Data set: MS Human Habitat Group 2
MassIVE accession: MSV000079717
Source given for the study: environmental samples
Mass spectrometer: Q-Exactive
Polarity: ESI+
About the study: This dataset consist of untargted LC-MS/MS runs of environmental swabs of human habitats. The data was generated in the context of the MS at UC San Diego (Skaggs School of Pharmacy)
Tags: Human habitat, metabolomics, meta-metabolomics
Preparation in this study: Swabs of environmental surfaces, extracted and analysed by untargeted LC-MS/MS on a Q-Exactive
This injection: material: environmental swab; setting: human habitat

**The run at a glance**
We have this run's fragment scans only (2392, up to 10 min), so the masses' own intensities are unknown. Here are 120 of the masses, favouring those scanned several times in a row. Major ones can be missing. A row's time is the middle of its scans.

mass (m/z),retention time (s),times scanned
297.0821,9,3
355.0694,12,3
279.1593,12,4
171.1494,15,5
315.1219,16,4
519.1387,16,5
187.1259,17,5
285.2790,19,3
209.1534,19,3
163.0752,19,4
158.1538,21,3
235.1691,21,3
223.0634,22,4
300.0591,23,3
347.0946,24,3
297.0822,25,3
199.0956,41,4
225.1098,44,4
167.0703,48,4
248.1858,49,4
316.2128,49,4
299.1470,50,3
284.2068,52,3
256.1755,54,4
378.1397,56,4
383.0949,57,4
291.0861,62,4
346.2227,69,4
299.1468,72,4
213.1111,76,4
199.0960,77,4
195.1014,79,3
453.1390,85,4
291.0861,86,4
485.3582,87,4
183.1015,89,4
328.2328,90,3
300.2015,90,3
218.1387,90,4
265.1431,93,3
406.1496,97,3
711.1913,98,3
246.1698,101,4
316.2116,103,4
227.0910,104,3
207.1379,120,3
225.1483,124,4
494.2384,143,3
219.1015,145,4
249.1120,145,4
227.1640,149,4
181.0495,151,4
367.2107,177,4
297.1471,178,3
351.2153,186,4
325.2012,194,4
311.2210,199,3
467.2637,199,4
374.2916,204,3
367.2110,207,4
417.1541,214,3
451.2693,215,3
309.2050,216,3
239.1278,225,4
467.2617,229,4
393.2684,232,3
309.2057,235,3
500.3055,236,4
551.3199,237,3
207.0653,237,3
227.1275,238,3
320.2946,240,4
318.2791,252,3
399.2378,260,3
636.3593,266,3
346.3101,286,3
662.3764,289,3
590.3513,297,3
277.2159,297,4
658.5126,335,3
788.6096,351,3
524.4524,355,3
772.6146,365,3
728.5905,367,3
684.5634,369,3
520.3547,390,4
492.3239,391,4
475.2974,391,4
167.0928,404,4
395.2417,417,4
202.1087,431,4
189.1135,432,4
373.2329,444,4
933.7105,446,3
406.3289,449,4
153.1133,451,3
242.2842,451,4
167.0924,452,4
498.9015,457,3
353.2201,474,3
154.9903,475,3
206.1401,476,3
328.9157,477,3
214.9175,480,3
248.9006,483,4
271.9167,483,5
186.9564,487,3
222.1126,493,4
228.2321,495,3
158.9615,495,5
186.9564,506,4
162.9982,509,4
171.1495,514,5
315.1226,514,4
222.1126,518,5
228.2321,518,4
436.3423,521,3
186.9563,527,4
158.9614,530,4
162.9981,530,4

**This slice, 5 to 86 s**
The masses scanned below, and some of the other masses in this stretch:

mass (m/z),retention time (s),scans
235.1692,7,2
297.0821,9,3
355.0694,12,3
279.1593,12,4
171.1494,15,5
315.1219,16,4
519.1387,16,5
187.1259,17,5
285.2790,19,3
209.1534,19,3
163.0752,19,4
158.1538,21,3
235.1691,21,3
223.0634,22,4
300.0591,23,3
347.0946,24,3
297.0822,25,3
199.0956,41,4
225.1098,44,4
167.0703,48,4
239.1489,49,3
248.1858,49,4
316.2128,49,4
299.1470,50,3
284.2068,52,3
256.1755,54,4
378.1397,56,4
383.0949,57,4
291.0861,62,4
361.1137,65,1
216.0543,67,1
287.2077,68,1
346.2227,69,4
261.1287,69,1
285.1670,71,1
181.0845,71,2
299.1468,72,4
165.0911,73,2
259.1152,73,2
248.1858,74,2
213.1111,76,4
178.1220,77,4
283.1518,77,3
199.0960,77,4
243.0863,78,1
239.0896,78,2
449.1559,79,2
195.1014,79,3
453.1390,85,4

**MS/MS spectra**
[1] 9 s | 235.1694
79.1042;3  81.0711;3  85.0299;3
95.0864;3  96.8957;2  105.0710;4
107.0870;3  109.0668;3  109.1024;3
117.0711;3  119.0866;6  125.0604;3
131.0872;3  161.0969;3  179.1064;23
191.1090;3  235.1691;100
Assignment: Ion formula C15H23O2+; adduct and structure open.
Peak formulas, by exact mass:
235.1691 precursor
179.1064 C11H15O2+ (C4H8 lost)
161.0969 C11H13O+ (C4H10O lost)
125.0604 C7H9O2+ (C8H14 lost)
119.0866 C9H11+ (C6H12O2 lost)
95.0864 C7H11+ (C8H12O2 lost)
Candidates for C15H22O2 [M+H]+, with the chance of each:
Petasol, C=C(C)C1CC2(C)C(=CC1=O)CCC(O)C2C (27%)
3-Epi-perforenone A, CC1=CCC2(C)C(=C(C)C(=O)C(O)C2C)CC1 (3%)
not listed (70%)

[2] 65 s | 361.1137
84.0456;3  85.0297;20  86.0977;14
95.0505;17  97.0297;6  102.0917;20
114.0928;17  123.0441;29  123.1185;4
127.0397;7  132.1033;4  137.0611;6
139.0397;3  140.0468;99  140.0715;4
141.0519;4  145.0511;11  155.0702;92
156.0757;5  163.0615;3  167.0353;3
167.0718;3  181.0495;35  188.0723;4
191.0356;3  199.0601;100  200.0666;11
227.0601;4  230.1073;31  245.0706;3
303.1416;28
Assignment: Losses from the precursor: C6H10O5 to 199.0601, C6H12O6 to 181.0495. Low-mass fragments fit 155.0702 C8H11O3+, 145.0511 C7H5N4+, 127.0397 C6H7O3+, 123.0441 C7H7O2+, 102.0917 C5H12NO+. No formula scored well. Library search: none.

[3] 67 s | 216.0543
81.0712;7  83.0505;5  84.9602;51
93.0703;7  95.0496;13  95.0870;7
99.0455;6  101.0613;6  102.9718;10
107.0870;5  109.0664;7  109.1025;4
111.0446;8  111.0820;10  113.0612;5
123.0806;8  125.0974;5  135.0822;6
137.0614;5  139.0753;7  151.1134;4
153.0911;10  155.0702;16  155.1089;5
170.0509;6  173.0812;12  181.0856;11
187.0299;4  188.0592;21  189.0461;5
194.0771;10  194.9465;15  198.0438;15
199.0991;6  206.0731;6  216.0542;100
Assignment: Losses from the precursor: H2O to 198.0438, CO to 188.0592. Low-mass fragments fit 155.0702 C8H11O3+, 111.0446 C6H7O2+, 95.0496 C6H7O+. No formula scored well. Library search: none.

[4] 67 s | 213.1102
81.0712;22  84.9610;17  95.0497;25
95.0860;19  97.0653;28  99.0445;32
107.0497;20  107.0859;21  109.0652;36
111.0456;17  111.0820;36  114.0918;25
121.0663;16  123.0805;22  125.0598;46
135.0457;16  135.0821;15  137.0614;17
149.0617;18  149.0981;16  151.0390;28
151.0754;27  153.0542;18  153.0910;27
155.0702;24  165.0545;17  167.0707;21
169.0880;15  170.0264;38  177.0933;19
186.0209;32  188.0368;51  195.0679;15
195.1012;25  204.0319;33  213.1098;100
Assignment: Ion formula probably C9H18NaO4+. Much of the strong signal is not assigned to this ion.

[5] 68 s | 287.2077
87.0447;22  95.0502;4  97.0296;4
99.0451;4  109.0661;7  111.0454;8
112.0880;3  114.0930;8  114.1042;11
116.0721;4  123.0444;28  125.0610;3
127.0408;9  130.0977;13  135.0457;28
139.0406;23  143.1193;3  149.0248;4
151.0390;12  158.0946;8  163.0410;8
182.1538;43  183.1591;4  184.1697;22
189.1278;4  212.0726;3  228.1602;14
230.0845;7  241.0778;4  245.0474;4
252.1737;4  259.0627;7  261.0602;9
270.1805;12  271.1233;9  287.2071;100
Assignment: Losses from the precursor: NH3 to 270.1805. Low-mass fragments fit 130.0977 C5H12N3O+, 87.0447 C4H7O2+. No formula scored well. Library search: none.

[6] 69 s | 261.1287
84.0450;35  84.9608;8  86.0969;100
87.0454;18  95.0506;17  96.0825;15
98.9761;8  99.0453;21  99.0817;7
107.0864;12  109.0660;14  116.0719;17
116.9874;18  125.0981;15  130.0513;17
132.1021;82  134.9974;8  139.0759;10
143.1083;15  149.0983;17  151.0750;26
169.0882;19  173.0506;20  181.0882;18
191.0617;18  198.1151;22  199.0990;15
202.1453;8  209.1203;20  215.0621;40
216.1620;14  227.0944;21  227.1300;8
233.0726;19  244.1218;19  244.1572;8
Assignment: Low-mass fragments fit 139.0759 C8H11O2+, 132.1021 C6H14NO2+, 86.0969 C5H12N+, 84.0450 C4H6NO+. Often a marker: 86.0969 (leucine or isoleucine immonium), 84.0450 (glutamate or glutamine fragment); isomers are possible. No formula scored well. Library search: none.

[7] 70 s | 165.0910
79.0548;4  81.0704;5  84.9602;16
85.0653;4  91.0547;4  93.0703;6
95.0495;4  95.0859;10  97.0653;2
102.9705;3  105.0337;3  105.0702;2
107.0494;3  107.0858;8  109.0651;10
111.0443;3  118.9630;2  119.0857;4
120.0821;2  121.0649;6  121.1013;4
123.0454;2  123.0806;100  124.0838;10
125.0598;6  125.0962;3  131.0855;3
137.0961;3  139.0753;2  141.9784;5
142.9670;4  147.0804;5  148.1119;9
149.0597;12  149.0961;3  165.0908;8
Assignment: C10H13O2+; most likely C10H12O2 as [M+H]+. No structure assigned.
Peak formulas, by exact mass:
165.0908 precursor
149.0597 C9H9O2+ (CH4 lost)
147.0804 C10H11O+ (H2O lost)
125.0598 C7H9O2+ (C3H4 lost)
121.0649 C8H9O+ (C2H4O lost)
119.0857 C9H11+ (CH2O2 lost)
109.0651 C7H9O+ (C3H4O lost)
107.0858 C8H11+ (C2H2O2 lost)
95.0859 C7H11+ (C3H2O2 lost)
95.0495 C6H7O+ (C4H6O lost)
93.0703 C7H9+ (C3H4O2 lost)
81.0704 C6H9+ (C4H4O2 lost)
79.0548 C6H7+ (C4H6O2 lost)

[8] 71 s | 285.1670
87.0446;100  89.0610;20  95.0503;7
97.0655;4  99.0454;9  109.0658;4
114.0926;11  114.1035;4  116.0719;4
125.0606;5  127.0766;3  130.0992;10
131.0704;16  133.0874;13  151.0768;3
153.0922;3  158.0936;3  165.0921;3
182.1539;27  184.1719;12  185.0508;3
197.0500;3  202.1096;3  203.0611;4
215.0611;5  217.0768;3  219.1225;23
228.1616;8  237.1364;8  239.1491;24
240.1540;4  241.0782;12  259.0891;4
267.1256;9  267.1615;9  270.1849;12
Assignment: Low-mass fragments fit 131.0704 C6H11O3+, 87.0446 C4H7O2+. No formula scored well. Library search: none.

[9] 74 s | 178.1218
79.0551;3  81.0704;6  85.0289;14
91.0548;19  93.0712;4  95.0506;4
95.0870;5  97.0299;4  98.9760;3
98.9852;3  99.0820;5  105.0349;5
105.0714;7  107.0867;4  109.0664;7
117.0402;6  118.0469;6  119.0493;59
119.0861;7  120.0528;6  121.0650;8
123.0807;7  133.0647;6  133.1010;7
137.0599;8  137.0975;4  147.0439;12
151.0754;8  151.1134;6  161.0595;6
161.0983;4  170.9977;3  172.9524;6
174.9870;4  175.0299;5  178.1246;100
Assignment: Losses from the precursor: CH3NO to 133.1010, C2H7N to 133.0647, C3H9N to 119.0493. Low-mass fragments fit 133.1010 C10H13+, 121.0650 C8H9O+, 119.0861 C9H11+, 91.0548 C7H7+, 81.0704 C6H9+. Often a marker: 91.0548 (benzyl or tropylium); isomers are possible. No formula scored well. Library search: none.

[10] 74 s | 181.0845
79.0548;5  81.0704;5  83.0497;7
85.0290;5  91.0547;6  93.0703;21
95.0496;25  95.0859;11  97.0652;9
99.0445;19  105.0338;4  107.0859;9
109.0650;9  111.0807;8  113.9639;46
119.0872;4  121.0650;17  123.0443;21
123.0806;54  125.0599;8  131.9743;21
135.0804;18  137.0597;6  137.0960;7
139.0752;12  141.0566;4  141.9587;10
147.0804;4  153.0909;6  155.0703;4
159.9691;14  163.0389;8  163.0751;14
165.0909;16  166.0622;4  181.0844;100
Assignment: Losses from the precursor: H2O to 163.0751, CO to 153.0909, C2H2O to 139.0752. Low-mass fragments fit 155.0703 C8H11O3+, 137.0960 C9H13O+, 135.0804 C9H11O+, 125.0599 C7H9O2+, 123.0443 C7H7O2+, 121.0650 C8H9O+, 111.0807 C7H11O+, 109.0650 C7H9O+, 107.0859 C8H11+, 99.0445 C5H7O2+, 97.0652 C6H9O+, 95.0859 C7H11+, 95.0496 C6H7O+, 93.0703 C7H9+, 91.0547 C7H7+, 85.0290 C4H5O2+, 83.0497 C5H7O+, 81.0704 C6H9+. No formula scored well. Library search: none.

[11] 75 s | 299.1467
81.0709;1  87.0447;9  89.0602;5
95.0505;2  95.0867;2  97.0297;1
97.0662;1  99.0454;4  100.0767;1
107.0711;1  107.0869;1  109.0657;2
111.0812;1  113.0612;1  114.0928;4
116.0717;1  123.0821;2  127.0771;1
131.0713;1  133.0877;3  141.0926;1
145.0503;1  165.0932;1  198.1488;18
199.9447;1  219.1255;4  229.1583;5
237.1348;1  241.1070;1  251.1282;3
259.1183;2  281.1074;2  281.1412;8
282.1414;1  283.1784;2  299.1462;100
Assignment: Low-mass fragments fit 89.0602 C4H9O2+, 87.0447 C4H7O2+. Often a marker: 89.0602 (polyethylene glycol unit); isomers are possible. No formula scored well. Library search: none.

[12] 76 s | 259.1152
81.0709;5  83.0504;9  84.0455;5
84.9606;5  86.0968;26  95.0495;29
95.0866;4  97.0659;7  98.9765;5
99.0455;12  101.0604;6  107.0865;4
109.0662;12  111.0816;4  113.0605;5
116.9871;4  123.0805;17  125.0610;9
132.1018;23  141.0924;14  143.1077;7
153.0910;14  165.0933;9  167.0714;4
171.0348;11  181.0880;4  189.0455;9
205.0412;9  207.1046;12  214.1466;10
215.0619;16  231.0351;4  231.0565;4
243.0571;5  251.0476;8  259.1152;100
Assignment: Low-mass fragments fit 101.0604 C5H9O2+, 95.0495 C6H7O+, 86.0968 C5H12N+. Often a marker: 86.0968 (leucine or isoleucine immonium); isomers are possible. No formula scored well. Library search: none.

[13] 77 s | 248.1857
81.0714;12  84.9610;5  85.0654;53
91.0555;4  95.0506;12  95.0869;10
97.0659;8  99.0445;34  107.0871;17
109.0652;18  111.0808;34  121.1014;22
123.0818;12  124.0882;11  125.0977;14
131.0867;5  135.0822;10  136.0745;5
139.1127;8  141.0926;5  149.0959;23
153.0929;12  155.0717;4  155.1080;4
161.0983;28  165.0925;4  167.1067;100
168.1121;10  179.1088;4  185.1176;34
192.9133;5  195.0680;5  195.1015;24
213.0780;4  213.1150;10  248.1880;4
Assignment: C12H26NO4+; most likely C12H22O4 as [M+NH4]+. No structure assigned.
Peak formulas, by exact mass:
248.1880 precursor
185.1176 C10H17O3+
167.1067 C10H15O2+
149.0959 C10H13O+
139.1127 C9H15O+
121.1014 C9H13+
111.0808 C7H11O+
109.0652 C7H9O+
99.0445 C5H7O2+
97.0659 C6H9O+
85.0654 C5H9O+ (C7H17NO3 lost)

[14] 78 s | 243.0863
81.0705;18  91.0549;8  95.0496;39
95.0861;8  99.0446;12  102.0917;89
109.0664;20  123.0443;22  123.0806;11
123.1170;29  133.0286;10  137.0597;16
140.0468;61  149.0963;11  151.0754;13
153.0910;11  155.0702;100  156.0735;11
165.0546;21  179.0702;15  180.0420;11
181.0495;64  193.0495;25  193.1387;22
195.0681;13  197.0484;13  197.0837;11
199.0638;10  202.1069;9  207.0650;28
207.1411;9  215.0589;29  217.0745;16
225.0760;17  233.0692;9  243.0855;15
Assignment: [M+H]+ of C11H14O6; best candidate, uncertain: 2,3-dihydroxy-1-(4-hydroxy-3,5-dimethoxyphenyl)propan-1-one, COc1cc(C(=O)C(O)CO)cc(OC)c1O.
Peak formulas, by exact mass:
243.0855 precursor
225.0760 C11H13O5+ (H2O lost)
207.0650 C11H11O4+ (2 H2O lost)
193.0495 C10H9O4+
181.0495 C9H9O4+ (C2H6O2 lost)
180.0420 C9H8O4+•
179.0702 C10H11O3+ (CH2O2 + H2O lost)
165.0546 C9H9O3+ (C2H6O3 lost)
155.0702 C8H11O3+ (C3H4O3 lost)
153.0910 C9H13O2+ (C2H2O4 lost)
151.0754 C9H11O2+ (C2H4O4 lost)
140.0468 C7H8O3+•
137.0597 C8H9O2+ (C3H6O4 lost)
133.0286 C8H5O2+
123.0443 C7H7O2+ (C4H8O4 lost)
99.0446 C5H7O2+ (C6H8O4 lost)
95.0861 C7H11+ (C4H4O6 lost)
95.0496 C6H7O+ (C5H8O5 lost)
91.0549 C7H7+ (C4H8O6 lost)
81.0705 C6H9+ (C5H6O6 lost)
Candidates for C11H14O6 [M+H]+, with the chance of each:
2,3-dihydroxy-1-(4-hydroxy-3,5-dimethoxyphenyl)propan-1-one, COc1cc(C(=O)C(O)CO)cc(OC)c1O (59%)
methyl 2-hydroxy-2-(4-hydroxy-3,5-dimethoxyphenyl)acetate, COC(=O)C(O)c1cc(OC)c(O)c(OC)c1 (3%)
not listed (38%)

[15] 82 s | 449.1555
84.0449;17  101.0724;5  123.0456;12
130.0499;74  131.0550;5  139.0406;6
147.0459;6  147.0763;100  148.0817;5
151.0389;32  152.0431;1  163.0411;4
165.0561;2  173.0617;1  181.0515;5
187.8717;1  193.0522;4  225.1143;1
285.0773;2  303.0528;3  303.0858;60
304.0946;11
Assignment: C21H25N2O9+; most likely C21H24N2O9 as [M+H]+. No structure assigned.
Peak formulas, by exact mass:
304.0946 C16H16O6+•
303.0858 C16H15O6+ (C5H10N2O3 lost)
151.0389 C8H7O3+
147.0763 C5H11N2O3+
130.0499 C5H8NO3+
84.0449 C4H6NO+
Candidates for C21H24N2O9 [M+H]+, with the chance of each:
NC(=O)CCC(NCc1c(O)cc(O)c2c1OC(c1ccc(O)c(O)c1)C(O)C2)C(=O)O (in silico) (15%)
not listed (85%)

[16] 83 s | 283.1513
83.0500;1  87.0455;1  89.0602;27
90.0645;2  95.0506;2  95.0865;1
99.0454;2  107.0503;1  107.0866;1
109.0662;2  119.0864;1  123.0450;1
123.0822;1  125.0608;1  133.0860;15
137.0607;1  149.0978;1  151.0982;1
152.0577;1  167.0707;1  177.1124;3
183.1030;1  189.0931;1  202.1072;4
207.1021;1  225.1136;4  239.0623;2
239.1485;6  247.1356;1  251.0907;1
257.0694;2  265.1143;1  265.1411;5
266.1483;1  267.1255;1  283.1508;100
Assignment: C13H24NaO5+; most likely C13H24O5 as [M+Na]+. No structure assigned. A better scan would help confirm this.
Peak formulas, by exact mass:
283.1508 precursor
265.1411 C13H22NaO4+ (H2O lost)
177.1124 C8H17O4+ (C5H7NaO lost)
133.0860 C6H13O3+ (C7H11NaO2 lost)
89.0602 C4H9O2+ (C9H15NaO3 lost)

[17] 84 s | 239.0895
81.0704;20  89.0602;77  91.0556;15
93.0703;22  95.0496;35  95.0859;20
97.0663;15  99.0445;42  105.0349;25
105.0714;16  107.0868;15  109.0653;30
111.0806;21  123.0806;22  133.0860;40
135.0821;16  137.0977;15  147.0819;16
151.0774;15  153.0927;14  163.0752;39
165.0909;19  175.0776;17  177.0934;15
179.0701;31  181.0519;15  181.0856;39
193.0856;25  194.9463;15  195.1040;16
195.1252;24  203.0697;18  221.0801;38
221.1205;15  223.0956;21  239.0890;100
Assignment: Ion formula probably C10H16NaO5+. A better scan would help confirm this.

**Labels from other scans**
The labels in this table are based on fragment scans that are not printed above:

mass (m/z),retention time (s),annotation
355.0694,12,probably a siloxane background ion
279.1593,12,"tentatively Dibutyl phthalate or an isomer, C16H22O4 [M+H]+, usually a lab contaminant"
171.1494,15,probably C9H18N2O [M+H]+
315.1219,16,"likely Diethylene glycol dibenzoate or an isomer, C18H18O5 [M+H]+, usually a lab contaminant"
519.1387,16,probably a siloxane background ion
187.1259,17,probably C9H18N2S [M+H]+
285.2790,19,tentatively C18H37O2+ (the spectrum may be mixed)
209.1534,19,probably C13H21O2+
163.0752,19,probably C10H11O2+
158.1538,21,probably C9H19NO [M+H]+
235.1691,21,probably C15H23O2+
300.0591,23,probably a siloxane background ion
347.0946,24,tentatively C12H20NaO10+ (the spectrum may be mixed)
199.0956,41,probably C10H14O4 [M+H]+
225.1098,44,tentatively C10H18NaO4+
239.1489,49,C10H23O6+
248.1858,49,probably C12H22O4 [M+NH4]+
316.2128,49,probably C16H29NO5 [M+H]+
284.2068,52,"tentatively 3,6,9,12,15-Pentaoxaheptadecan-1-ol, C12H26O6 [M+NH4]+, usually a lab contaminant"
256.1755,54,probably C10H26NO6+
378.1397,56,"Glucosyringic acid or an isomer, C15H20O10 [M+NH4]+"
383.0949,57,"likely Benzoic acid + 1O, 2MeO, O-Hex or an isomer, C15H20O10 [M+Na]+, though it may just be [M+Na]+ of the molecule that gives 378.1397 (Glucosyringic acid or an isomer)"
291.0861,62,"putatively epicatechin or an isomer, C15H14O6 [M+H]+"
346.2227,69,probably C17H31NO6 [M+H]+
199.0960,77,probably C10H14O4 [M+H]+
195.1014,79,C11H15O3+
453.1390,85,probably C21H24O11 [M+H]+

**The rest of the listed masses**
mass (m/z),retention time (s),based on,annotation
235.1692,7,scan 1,C15H23O2+
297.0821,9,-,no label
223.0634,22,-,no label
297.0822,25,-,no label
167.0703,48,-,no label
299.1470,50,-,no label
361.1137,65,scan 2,no label
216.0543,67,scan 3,no label
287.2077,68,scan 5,no label
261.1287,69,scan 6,no label
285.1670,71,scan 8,no label
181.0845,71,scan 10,no label
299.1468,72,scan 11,no label
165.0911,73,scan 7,probably C10H12O2 [M+H]+
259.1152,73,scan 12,no label
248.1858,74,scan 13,probably C12H22O4 [M+NH4]+
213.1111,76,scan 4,tentatively C9H18NaO4+ (the spectrum may be mixed)
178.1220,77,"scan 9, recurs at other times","no label (perhaps background, or a peak's tail)"
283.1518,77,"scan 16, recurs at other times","probably C13H24O5 [M+Na]+ (perhaps background, or a peak's tail)"
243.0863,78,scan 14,"tentatively 2,3-dihydroxy-1-(4-hydroxy-3,5-dimethoxyphenyl)propan-1-one, C11H14O6 [M+H]+"
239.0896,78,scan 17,tentatively C10H16NaO5+
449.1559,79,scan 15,probably C21H24N2O9 [M+H]+